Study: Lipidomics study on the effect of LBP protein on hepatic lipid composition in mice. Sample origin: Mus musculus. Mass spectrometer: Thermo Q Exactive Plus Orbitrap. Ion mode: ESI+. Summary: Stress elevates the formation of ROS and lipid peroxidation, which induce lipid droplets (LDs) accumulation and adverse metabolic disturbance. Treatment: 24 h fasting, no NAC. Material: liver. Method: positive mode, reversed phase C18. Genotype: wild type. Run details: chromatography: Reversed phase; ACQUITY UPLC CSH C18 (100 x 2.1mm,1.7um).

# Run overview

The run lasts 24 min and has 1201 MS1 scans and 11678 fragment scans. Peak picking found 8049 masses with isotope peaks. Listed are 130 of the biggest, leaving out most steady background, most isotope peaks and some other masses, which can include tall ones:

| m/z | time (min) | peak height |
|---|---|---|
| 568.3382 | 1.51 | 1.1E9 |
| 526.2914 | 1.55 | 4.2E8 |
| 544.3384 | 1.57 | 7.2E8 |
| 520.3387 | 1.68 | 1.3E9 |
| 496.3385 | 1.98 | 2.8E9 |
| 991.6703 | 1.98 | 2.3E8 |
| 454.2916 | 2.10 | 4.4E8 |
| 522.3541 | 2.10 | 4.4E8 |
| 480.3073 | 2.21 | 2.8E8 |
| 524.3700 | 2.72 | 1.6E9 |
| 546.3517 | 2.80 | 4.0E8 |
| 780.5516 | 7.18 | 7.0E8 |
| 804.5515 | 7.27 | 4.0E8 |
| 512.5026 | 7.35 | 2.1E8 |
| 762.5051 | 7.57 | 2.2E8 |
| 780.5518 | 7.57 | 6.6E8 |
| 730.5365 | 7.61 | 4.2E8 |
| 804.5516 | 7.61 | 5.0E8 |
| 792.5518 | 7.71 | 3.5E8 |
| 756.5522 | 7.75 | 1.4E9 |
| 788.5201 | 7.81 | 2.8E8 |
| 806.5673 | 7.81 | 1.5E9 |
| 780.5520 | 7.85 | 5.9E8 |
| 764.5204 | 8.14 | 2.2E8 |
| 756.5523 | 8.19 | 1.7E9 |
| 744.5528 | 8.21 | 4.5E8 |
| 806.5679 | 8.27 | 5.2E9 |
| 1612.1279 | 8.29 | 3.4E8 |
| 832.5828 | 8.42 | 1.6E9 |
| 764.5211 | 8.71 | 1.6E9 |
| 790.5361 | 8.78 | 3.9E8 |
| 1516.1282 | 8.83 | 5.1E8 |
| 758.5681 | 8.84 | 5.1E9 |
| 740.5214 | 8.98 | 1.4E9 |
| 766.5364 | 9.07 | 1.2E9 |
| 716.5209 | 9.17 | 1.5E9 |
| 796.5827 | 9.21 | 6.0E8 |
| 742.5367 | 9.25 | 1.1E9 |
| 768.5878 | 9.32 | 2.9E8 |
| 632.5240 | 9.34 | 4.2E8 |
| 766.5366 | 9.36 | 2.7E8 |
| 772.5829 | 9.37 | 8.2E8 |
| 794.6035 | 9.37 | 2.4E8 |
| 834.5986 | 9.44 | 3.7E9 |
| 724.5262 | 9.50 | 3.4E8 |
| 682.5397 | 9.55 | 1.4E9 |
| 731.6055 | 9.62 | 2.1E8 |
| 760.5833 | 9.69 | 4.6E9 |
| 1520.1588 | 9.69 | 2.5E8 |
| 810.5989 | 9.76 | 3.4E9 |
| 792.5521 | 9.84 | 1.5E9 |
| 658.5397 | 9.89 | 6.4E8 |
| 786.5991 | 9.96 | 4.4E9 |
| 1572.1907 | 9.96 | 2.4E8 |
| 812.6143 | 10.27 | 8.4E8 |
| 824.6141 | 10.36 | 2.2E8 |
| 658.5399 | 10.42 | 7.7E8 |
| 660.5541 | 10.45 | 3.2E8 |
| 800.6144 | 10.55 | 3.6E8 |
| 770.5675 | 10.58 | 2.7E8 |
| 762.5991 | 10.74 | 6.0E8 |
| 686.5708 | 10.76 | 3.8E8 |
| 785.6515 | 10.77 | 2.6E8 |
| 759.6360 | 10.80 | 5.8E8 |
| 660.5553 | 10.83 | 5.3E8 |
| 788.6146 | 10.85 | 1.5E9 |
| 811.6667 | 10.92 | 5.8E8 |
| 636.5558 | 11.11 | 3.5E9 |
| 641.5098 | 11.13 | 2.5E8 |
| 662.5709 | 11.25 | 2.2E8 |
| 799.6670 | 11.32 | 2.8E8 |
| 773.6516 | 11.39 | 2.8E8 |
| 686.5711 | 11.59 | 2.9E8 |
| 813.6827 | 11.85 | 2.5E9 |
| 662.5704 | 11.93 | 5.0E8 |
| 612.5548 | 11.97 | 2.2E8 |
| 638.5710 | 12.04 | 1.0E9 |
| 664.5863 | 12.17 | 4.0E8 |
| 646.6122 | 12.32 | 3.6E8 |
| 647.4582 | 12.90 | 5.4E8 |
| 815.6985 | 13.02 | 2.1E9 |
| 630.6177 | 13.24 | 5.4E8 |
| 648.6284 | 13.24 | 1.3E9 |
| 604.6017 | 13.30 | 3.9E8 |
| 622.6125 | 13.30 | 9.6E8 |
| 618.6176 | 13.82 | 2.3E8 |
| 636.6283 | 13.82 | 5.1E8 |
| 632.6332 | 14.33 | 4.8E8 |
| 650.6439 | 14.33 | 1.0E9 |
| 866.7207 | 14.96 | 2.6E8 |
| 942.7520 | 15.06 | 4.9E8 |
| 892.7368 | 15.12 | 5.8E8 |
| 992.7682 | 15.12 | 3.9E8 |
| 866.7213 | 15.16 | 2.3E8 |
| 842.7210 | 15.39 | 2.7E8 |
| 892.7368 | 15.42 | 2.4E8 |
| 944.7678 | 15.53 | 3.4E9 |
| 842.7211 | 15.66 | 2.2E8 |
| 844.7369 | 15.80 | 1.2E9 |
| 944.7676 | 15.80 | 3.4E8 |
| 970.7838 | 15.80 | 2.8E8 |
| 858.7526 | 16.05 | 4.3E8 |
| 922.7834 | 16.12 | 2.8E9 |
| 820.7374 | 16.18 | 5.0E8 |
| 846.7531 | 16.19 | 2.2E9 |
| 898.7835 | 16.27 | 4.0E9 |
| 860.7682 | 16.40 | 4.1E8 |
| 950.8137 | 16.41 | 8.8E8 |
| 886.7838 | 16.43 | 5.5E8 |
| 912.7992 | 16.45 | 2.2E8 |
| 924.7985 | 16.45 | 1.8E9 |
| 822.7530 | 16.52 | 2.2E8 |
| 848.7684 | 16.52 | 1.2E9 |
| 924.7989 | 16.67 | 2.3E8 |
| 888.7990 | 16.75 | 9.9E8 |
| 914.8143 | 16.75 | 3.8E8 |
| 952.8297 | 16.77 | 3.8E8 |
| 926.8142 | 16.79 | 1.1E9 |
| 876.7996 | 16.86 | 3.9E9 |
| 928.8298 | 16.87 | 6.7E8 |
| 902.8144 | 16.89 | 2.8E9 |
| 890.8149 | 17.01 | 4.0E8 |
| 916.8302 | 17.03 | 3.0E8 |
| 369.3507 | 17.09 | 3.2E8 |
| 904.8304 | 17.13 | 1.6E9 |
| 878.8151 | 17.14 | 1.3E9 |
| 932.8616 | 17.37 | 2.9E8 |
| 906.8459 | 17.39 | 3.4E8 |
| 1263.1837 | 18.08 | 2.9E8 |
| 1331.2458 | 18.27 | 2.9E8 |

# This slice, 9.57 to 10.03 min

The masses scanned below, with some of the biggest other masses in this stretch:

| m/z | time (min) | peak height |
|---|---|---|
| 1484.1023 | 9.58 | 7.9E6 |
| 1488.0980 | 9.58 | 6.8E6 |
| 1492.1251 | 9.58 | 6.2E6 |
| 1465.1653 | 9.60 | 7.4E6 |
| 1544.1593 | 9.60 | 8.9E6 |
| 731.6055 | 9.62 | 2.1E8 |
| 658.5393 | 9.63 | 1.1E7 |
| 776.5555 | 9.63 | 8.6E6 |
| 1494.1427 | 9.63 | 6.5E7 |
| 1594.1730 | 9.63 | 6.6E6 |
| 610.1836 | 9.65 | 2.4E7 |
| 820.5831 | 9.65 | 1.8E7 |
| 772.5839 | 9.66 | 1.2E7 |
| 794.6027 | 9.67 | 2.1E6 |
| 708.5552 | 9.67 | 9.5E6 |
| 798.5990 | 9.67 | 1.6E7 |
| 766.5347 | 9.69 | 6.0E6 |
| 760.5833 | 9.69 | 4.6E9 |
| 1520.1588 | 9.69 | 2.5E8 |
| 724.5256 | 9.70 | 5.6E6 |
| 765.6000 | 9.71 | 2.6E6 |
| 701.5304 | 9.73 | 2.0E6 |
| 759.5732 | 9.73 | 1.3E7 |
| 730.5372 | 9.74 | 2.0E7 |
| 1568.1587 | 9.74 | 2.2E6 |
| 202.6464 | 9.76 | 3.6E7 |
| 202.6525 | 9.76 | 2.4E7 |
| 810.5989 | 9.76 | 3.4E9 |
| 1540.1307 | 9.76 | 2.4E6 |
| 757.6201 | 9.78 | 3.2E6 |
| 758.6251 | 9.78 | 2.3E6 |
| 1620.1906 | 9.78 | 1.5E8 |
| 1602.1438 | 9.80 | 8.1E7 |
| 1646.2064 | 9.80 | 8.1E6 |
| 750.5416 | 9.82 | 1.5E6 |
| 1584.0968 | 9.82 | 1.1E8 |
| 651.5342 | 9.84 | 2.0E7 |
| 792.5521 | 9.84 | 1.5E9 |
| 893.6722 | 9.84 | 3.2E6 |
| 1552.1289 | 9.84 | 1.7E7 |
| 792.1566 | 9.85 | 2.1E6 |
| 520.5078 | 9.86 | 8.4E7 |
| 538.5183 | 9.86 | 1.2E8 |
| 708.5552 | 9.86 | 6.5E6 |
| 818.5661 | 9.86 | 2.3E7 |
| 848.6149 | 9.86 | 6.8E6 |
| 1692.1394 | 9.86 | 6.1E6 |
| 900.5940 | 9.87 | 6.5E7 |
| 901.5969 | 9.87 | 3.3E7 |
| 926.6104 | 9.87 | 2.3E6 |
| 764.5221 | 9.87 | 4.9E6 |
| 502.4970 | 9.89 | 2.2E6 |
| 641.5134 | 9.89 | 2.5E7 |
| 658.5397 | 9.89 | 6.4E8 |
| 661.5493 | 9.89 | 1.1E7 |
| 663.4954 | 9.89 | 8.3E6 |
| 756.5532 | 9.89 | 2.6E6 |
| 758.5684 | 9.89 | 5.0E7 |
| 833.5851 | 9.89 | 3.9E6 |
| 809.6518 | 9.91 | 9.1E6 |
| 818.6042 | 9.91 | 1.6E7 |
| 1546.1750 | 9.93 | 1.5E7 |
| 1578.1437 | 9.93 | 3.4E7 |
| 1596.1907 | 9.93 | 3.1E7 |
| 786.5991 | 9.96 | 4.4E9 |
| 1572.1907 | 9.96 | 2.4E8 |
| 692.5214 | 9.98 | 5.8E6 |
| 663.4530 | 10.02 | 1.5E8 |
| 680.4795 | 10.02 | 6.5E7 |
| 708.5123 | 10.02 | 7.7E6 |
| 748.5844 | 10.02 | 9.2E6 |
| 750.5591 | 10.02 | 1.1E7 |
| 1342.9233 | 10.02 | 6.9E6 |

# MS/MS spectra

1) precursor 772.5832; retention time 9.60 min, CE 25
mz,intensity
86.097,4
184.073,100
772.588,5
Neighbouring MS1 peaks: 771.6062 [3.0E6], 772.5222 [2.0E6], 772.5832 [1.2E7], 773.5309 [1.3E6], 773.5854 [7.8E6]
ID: The ion is C43H83NO8P+.
Fragment ions:
m/z 86.097 C5H12N+
m/z 184.073 C5H15NO4P+
m/z 772.588 C43H83NO8P+ (precursor)

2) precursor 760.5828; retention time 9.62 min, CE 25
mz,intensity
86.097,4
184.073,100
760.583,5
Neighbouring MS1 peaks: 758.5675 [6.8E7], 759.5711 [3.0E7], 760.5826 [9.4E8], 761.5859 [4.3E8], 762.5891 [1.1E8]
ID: C42H83NO8P+; most likely C42H82NO8P as [M+H]+. No structure assigned. Likely class: Glycerophospholipids.
Fragment ions:
m/z 184.073 C5H15NO4P+
m/z 760.583 C42H83NO8P+ (precursor)

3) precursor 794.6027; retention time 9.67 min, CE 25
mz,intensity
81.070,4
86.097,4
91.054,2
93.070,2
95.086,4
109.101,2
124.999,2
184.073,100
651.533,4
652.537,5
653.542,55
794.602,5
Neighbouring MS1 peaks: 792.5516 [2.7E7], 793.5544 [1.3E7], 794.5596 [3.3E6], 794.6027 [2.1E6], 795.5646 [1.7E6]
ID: C46H85NO7P+; most likely C46H84NO7P as [M+H]+. No structure assigned. The spectrum may be mixed.
Fragment ions:
m/z 86.097 C5H12N+
m/z 95.086 C7H11+
m/z 184.073 C5H15NO4P+
m/z 794.602 C46H85NO7P+ (precursor)

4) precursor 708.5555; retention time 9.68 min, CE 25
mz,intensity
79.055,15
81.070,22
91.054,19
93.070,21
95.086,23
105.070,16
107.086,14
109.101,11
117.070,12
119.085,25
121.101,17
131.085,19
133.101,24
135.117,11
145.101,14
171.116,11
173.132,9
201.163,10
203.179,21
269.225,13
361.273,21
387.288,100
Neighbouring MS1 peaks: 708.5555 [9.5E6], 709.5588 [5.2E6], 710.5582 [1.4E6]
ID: diacylglycerol; DG 20:4_22:5; C45H70O5; [M+NH4]+. Double-bond positions are not determined.
Fragment ions:
m/z 79.055 C6H7+
m/z 81.070 C6H9+
m/z 91.054 C7H7+
m/z 93.070 C7H9+
m/z 95.086 C7H11+
m/z 105.070 C8H9+
m/z 107.086 C8H11+
m/z 109.101 C8H13+
m/z 117.070 C9H9+
m/z 119.085 C9H11+
m/z 121.101 C9H13+
m/z 131.085 C10H11+
m/z 133.101 C10H13+
m/z 135.117 C10H15+
m/z 145.101 C11H13+
m/z 173.132 C13H17+
m/z 203.179 C15H23+

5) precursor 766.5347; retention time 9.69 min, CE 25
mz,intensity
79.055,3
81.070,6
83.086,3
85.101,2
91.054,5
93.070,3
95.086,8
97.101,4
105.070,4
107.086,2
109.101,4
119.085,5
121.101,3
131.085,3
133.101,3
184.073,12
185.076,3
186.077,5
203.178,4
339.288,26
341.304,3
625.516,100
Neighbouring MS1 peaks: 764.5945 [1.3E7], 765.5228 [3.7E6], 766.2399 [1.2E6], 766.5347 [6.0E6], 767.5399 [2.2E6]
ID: The ion is C43H77NO8P+.

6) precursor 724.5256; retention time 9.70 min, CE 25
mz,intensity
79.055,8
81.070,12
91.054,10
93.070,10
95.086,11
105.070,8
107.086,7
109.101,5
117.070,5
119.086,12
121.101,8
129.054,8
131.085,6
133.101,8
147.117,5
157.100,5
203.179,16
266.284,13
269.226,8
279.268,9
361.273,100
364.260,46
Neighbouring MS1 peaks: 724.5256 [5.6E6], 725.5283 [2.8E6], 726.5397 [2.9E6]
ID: The ion is C41H75NO7P+.
Fragment ions:
m/z 79.055 C6H7+
m/z 81.070 C6H9+
m/z 91.054 C7H7+
m/z 93.070 C7H9+
m/z 95.086 C7H11+
m/z 105.070 C8H9+
m/z 107.086 C8H11+
m/z 109.101 C8H13+
m/z 117.070 C9H9+
m/z 119.086 C9H11+
m/z 121.101 C9H13+
m/z 129.054 C6H9O3+
m/z 131.085 C10H11+
m/z 133.101 C10H13+
m/z 147.117 C11H15+
m/z 157.100 C12H13+
m/z 203.179 C15H23+
m/z 266.284 C18H36N+
m/z 269.226 C20H29+
m/z 279.268 C19H35O+
m/z 364.260 C22H36O4+•

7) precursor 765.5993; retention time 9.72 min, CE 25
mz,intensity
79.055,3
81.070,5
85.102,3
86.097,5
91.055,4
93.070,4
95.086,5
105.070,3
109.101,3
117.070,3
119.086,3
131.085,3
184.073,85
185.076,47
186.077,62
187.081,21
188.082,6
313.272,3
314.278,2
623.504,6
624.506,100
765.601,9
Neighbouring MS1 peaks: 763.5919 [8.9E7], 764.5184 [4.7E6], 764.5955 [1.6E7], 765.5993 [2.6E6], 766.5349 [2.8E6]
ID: Small ions: 95.086 C7H11+, 86.097 C5H12N+.

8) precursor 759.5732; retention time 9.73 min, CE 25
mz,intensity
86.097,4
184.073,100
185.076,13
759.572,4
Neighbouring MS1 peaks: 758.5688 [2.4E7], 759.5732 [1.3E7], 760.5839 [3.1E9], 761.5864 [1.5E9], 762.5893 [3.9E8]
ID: [M+H]+ of PC 34:2, C42H80NO8P. The selected precursor is its M+1 isotope peak.

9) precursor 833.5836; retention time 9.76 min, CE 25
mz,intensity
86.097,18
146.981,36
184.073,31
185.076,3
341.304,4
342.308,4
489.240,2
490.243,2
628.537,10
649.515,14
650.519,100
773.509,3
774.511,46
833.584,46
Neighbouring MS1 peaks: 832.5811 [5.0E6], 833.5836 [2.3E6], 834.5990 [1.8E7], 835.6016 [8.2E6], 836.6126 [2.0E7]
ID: [M+Na]+ of PC 38:4, C46H84NO8P. The selected precursor is its M+1 isotope peak.

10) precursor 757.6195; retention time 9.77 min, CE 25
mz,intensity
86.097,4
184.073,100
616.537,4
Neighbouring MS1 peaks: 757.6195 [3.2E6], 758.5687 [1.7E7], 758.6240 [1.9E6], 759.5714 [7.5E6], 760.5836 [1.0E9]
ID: C43H86N2O6P+; most likely C43H85N2O6P as [M+H]+. No structure assigned.
Fragment ions:
m/z 184.073 C5H15NO4P+

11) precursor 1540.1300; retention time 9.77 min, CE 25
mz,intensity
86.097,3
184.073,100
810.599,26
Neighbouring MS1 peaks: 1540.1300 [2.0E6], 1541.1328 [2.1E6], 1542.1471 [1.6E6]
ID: Likely the lipid PE 38:3 (C43H80NO8P, [2M+H]+). Another ion of the same compound would help confirm this.
Fragment ions:
m/z 184.073 C5H15NO4P+

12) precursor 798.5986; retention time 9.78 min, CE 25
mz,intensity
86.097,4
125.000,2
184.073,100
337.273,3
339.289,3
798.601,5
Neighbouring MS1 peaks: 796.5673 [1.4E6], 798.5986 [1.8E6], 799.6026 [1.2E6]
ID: Ion formula probably C45H85NO8P+.
Fragment ions:
m/z 86.097 C5H12N+
m/z 184.073 C5H15NO4P+
m/z 798.601 C45H85NO8P+ (precursor)

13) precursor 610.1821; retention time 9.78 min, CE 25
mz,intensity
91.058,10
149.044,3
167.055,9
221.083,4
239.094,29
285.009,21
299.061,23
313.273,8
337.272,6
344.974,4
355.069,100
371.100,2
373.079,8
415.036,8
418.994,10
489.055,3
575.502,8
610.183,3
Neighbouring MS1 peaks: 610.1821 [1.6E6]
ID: Likely siloxane background ion.

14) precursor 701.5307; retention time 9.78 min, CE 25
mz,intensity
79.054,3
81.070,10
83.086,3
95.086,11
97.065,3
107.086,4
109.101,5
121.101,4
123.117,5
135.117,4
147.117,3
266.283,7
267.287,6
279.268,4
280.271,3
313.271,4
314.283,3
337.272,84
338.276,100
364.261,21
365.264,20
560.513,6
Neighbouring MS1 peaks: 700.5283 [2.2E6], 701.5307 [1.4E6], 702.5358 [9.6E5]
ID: The ion is C39H75NO7P+. The selected precursor is its M+1 isotope peak.

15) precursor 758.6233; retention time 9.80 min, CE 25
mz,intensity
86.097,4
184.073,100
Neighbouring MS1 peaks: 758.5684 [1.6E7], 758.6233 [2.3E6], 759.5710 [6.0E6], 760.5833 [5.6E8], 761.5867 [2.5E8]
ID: Likely the lipid SM 38:2;O2 (C43H85N2O6P, [M+H]+). The selected precursor is its M+1 isotope peak. The spectrum may be mixed.

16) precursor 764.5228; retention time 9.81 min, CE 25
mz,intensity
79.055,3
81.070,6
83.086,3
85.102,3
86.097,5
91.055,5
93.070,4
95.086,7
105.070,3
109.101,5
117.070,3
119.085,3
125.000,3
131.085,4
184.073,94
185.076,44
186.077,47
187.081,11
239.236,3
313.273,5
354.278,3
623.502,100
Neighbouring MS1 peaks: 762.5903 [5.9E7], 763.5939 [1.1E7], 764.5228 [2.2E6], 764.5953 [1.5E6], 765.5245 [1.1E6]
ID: The ion is C43H75NO8P+.

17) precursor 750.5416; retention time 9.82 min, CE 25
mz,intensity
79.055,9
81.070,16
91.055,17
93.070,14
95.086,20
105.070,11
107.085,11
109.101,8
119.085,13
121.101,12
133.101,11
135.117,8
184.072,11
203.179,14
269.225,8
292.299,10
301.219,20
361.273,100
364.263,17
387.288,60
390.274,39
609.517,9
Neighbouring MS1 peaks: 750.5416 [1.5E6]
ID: The ion is C43H77NO7P+.

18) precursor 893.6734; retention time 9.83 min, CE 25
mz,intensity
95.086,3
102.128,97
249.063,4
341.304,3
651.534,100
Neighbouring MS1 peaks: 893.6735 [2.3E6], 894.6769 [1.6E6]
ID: Ion formula probably C51H94N2O8P+.
Fragment ions:
m/z 102.128 C6H16N+

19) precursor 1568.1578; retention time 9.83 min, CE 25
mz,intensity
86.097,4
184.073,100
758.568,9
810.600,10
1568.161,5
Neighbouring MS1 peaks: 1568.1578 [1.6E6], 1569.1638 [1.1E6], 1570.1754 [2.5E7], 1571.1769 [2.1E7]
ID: Likely the lipid PC 36:3 (C44H82NO8P, [2M+H]+). Another ion of the same compound would help confirm this.
Fragment ions:
m/z 86.097 C5H12N+
m/z 184.073 C5H15NO4P+
m/z 1568.161 C88H165N2O16P2+ (precursor)

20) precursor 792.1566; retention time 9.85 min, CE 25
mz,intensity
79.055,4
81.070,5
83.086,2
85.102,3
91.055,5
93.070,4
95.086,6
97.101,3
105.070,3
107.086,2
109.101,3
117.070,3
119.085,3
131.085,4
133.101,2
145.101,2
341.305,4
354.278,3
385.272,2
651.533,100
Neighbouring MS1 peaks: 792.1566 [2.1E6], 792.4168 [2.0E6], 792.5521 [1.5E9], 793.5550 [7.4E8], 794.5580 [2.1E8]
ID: Small ions: 95.086 C7H11+, 91.055 C7H7+. The spectrum may be mixed.

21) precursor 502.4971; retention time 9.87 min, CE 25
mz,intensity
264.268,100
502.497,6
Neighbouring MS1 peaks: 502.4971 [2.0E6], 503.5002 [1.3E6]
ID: The ion is C34H64NO+.

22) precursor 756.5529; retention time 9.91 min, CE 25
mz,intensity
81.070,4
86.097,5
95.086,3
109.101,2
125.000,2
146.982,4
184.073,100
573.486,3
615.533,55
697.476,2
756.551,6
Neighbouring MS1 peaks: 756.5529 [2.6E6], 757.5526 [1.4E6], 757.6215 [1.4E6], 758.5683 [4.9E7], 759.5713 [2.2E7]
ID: The ion is C42H79NO8P+. This scan alone may not settle the call.
Fragment ions:
m/z 86.097 C5H12N+
m/z 184.073 C5H15NO4P+
m/z 615.533 C40H71O4+ (C2H8NO4P lost)
m/z 756.551 C42H79NO8P+ (precursor)

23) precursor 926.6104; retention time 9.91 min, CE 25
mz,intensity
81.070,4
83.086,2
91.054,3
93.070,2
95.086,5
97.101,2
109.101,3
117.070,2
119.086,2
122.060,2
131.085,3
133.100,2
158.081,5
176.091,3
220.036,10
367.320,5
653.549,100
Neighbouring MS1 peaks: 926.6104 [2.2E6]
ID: Ion formula probably C50H89NO12P+.
Fragment ions:
m/z 95.086 C7H11+
m/z 158.081 C7H12NO3+
m/z 220.036 C7H11NO5P+
m/z 367.320 C23H43O3+

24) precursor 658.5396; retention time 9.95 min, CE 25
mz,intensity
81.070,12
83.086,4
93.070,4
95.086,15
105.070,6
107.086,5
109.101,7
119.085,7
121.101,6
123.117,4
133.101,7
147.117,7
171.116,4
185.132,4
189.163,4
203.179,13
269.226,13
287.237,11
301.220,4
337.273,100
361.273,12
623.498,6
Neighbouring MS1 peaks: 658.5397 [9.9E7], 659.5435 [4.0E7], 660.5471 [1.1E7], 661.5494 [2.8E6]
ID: The ion is C41H72NO5+.

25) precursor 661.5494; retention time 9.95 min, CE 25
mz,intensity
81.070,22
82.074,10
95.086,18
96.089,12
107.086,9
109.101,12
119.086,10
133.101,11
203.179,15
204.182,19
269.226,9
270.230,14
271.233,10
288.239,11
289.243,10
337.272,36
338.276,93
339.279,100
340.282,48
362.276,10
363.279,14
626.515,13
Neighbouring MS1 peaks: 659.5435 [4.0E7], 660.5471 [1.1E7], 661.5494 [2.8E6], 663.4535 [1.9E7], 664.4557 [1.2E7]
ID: Ion formula probably C40H73N2O5+. Another ion of the same compound would help confirm this.

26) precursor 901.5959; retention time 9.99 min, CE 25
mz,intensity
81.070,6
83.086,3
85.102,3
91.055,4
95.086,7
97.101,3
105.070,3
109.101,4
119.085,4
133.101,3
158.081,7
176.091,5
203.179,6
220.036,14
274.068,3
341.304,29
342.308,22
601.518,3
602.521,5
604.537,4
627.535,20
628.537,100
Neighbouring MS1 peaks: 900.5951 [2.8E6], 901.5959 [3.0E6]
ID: C48H87NO12P+; most likely C48H86NO12P as [M+H]+. No structure assigned. The selected precursor is its M+1 isotope peak.

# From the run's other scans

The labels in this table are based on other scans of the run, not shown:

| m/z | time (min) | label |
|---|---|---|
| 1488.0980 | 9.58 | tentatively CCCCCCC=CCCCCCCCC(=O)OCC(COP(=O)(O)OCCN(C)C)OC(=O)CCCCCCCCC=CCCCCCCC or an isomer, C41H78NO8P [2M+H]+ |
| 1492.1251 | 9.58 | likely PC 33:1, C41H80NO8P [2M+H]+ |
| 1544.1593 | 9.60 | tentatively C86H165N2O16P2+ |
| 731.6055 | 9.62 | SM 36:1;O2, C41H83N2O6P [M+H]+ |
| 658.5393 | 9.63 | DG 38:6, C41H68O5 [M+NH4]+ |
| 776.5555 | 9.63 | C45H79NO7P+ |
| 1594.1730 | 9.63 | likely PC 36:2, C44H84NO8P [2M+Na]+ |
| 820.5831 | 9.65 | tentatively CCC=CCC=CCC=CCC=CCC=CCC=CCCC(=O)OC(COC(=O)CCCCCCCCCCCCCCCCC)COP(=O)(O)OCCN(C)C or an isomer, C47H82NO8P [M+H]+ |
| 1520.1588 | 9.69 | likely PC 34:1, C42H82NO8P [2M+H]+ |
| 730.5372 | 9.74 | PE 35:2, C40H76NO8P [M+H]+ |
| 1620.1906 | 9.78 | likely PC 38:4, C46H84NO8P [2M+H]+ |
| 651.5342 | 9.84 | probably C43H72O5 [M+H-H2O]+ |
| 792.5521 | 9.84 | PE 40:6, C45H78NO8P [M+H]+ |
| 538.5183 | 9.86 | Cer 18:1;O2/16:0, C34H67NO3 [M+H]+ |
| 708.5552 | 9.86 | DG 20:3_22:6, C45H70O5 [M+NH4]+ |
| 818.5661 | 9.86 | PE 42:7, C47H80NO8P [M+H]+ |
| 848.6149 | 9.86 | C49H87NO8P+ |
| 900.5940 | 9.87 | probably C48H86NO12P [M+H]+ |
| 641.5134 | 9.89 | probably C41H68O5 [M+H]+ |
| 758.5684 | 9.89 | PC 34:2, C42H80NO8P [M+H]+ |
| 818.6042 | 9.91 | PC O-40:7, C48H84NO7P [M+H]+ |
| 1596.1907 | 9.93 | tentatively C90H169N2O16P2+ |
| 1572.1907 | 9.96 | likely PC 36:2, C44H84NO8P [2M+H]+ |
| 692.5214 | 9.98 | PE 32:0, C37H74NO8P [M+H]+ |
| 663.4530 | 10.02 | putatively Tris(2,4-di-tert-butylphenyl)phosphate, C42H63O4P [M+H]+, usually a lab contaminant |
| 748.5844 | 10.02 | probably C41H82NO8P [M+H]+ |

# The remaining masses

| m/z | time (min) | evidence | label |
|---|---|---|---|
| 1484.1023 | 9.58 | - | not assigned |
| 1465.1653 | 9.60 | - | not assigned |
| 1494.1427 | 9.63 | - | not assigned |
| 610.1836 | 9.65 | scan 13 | probably a siloxane background ion |
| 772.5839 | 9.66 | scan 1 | C43H83NO8P+ |
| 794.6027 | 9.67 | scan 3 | probably C46H84NO7P [M+H]+ (the spectrum may be mixed) |
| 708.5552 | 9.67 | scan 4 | DG 20:4_22:5, C45H70O5 [M+NH4]+ |
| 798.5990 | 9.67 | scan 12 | tentatively C45H85NO8P+ |
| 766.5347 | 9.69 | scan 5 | probably C43H77NO8P+ |
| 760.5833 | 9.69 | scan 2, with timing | probably [M+H]+ of the molecule that gives 1520.1588 (likely PC 34:1) |
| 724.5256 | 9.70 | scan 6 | C41H75NO7P+ |
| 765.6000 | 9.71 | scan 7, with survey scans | probably an isotope peak of 760.5833 |
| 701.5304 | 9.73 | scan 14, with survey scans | probably an isotope peak of 700.5265 |
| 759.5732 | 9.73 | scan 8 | perhaps an isotope peak of C42H81NO8P+ |
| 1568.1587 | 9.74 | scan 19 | likely PC 36:3, C44H82NO8P [2M+H]+ |
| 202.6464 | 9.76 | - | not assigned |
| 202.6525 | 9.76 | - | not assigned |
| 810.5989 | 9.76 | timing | probably [M+H]+ of the molecule that gives 1620.1906 (likely PC 38:4) |
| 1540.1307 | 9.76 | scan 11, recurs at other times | likely PE 38:3, C43H80NO8P [2M+H]+ (perhaps background, or a peak's tail) |
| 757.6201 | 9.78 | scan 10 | probably C43H85N2O6P [M+H]+ |
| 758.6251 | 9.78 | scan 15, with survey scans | probably an isotope peak of 757.6201 |
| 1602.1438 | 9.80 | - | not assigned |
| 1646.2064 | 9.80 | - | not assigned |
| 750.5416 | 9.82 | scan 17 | probably C43H77NO7P+ |
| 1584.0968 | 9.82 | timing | probably [2M+H]+ of the molecule that gives 792.5521 (PE 40:6) |
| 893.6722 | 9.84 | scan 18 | tentatively C51H94N2O8P+ |
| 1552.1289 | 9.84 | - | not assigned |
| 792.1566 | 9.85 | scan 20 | not assigned |
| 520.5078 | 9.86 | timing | probably [M+H-H2O]+ of the molecule that gives 538.5183 (Cer 18:1;O2/16:0) |
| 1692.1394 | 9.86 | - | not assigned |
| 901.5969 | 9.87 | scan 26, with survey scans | probably an isotope peak of 900.5940 |
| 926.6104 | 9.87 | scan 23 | tentatively C50H89NO12P+ |
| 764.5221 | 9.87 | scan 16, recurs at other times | probably C43H75NO8P+ (perhaps background, or a peak's tail) |
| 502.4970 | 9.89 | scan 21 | probably C34H64NO+ |
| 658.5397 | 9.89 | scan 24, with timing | probably [M+NH4]+ of the molecule that gives 641.5134 (C41H68O5) |
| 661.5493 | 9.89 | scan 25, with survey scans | probably an isotope peak of 658.5397, and not the ion that its scan alone suggests |
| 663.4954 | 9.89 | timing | probably [M+Na]+ of the molecule that gives 641.5134 (C41H68O5) |
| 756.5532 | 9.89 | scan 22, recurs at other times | probably C42H79NO8P+ (perhaps background, or a peak's tail) |
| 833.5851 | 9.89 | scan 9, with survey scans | probably an isotope peak of 832.5818 |
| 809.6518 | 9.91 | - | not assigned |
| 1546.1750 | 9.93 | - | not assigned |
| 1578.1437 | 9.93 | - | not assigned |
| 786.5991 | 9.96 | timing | probably [M+H]+ of the molecule that gives 1572.1907 (likely PC 36:2) |
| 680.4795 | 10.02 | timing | probably [M+NH4]+ of the molecule that gives 663.4530 (putatively Tris(2,4-di-tert-butylphenyl)phosphate), usually a lab contaminant |
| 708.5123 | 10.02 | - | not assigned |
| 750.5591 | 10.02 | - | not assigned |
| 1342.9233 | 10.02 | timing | probably [2M+NH4]+ of the molecule that gives 663.4530 (putatively Tris(2,4-di-tert-butylphenyl)phosphate), usually a lab contaminant |

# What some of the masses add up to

- At 9.69 min, 2 masses probably come from one molecule, likely PC 34:1 (C42H82NO8P): 1520.1588 [2M+H]+ and 760.5833 [M+H]+.
- At 9.78 min, 2 masses probably come from one molecule, likely PC 38:4 (C46H84NO8P): 1620.1906 [2M+H]+ and 810.5989 [M+H]+.
- At 9.84 min, 2 masses probably come from one molecule, PE 40:6 (C45H78NO8P): 792.5521 [M+H]+ and 1584.0968 [2M+H]+.
- At 9.86 min, 2 masses probably come from one molecule, Cer 18:1;O2/16:0 (C34H67NO3): 538.5183 [M+H]+ and 520.5078 [M+H-H2O]+.
- At 9.89 min, 3 masses probably come from one molecule, C41H68O5: 641.5134 [M+H]+, 663.4954 [M+Na]+ and 658.5397 [M+NH4]+.
- At 9.96 min, 2 masses probably come from one molecule, likely PC 36:2 (C44H84NO8P): 1572.1907 [2M+H]+ and 786.5991 [M+H]+.
- At 10.02 min, 3 masses probably come from one molecule, putatively Tris(2,4-di-tert-butylphenyl)phosphate (C42H63O4P), usually a lab contaminant: 663.4530 [M+H]+, 680.4795 [M+NH4]+ and 1342.9233 [2M+NH4]+.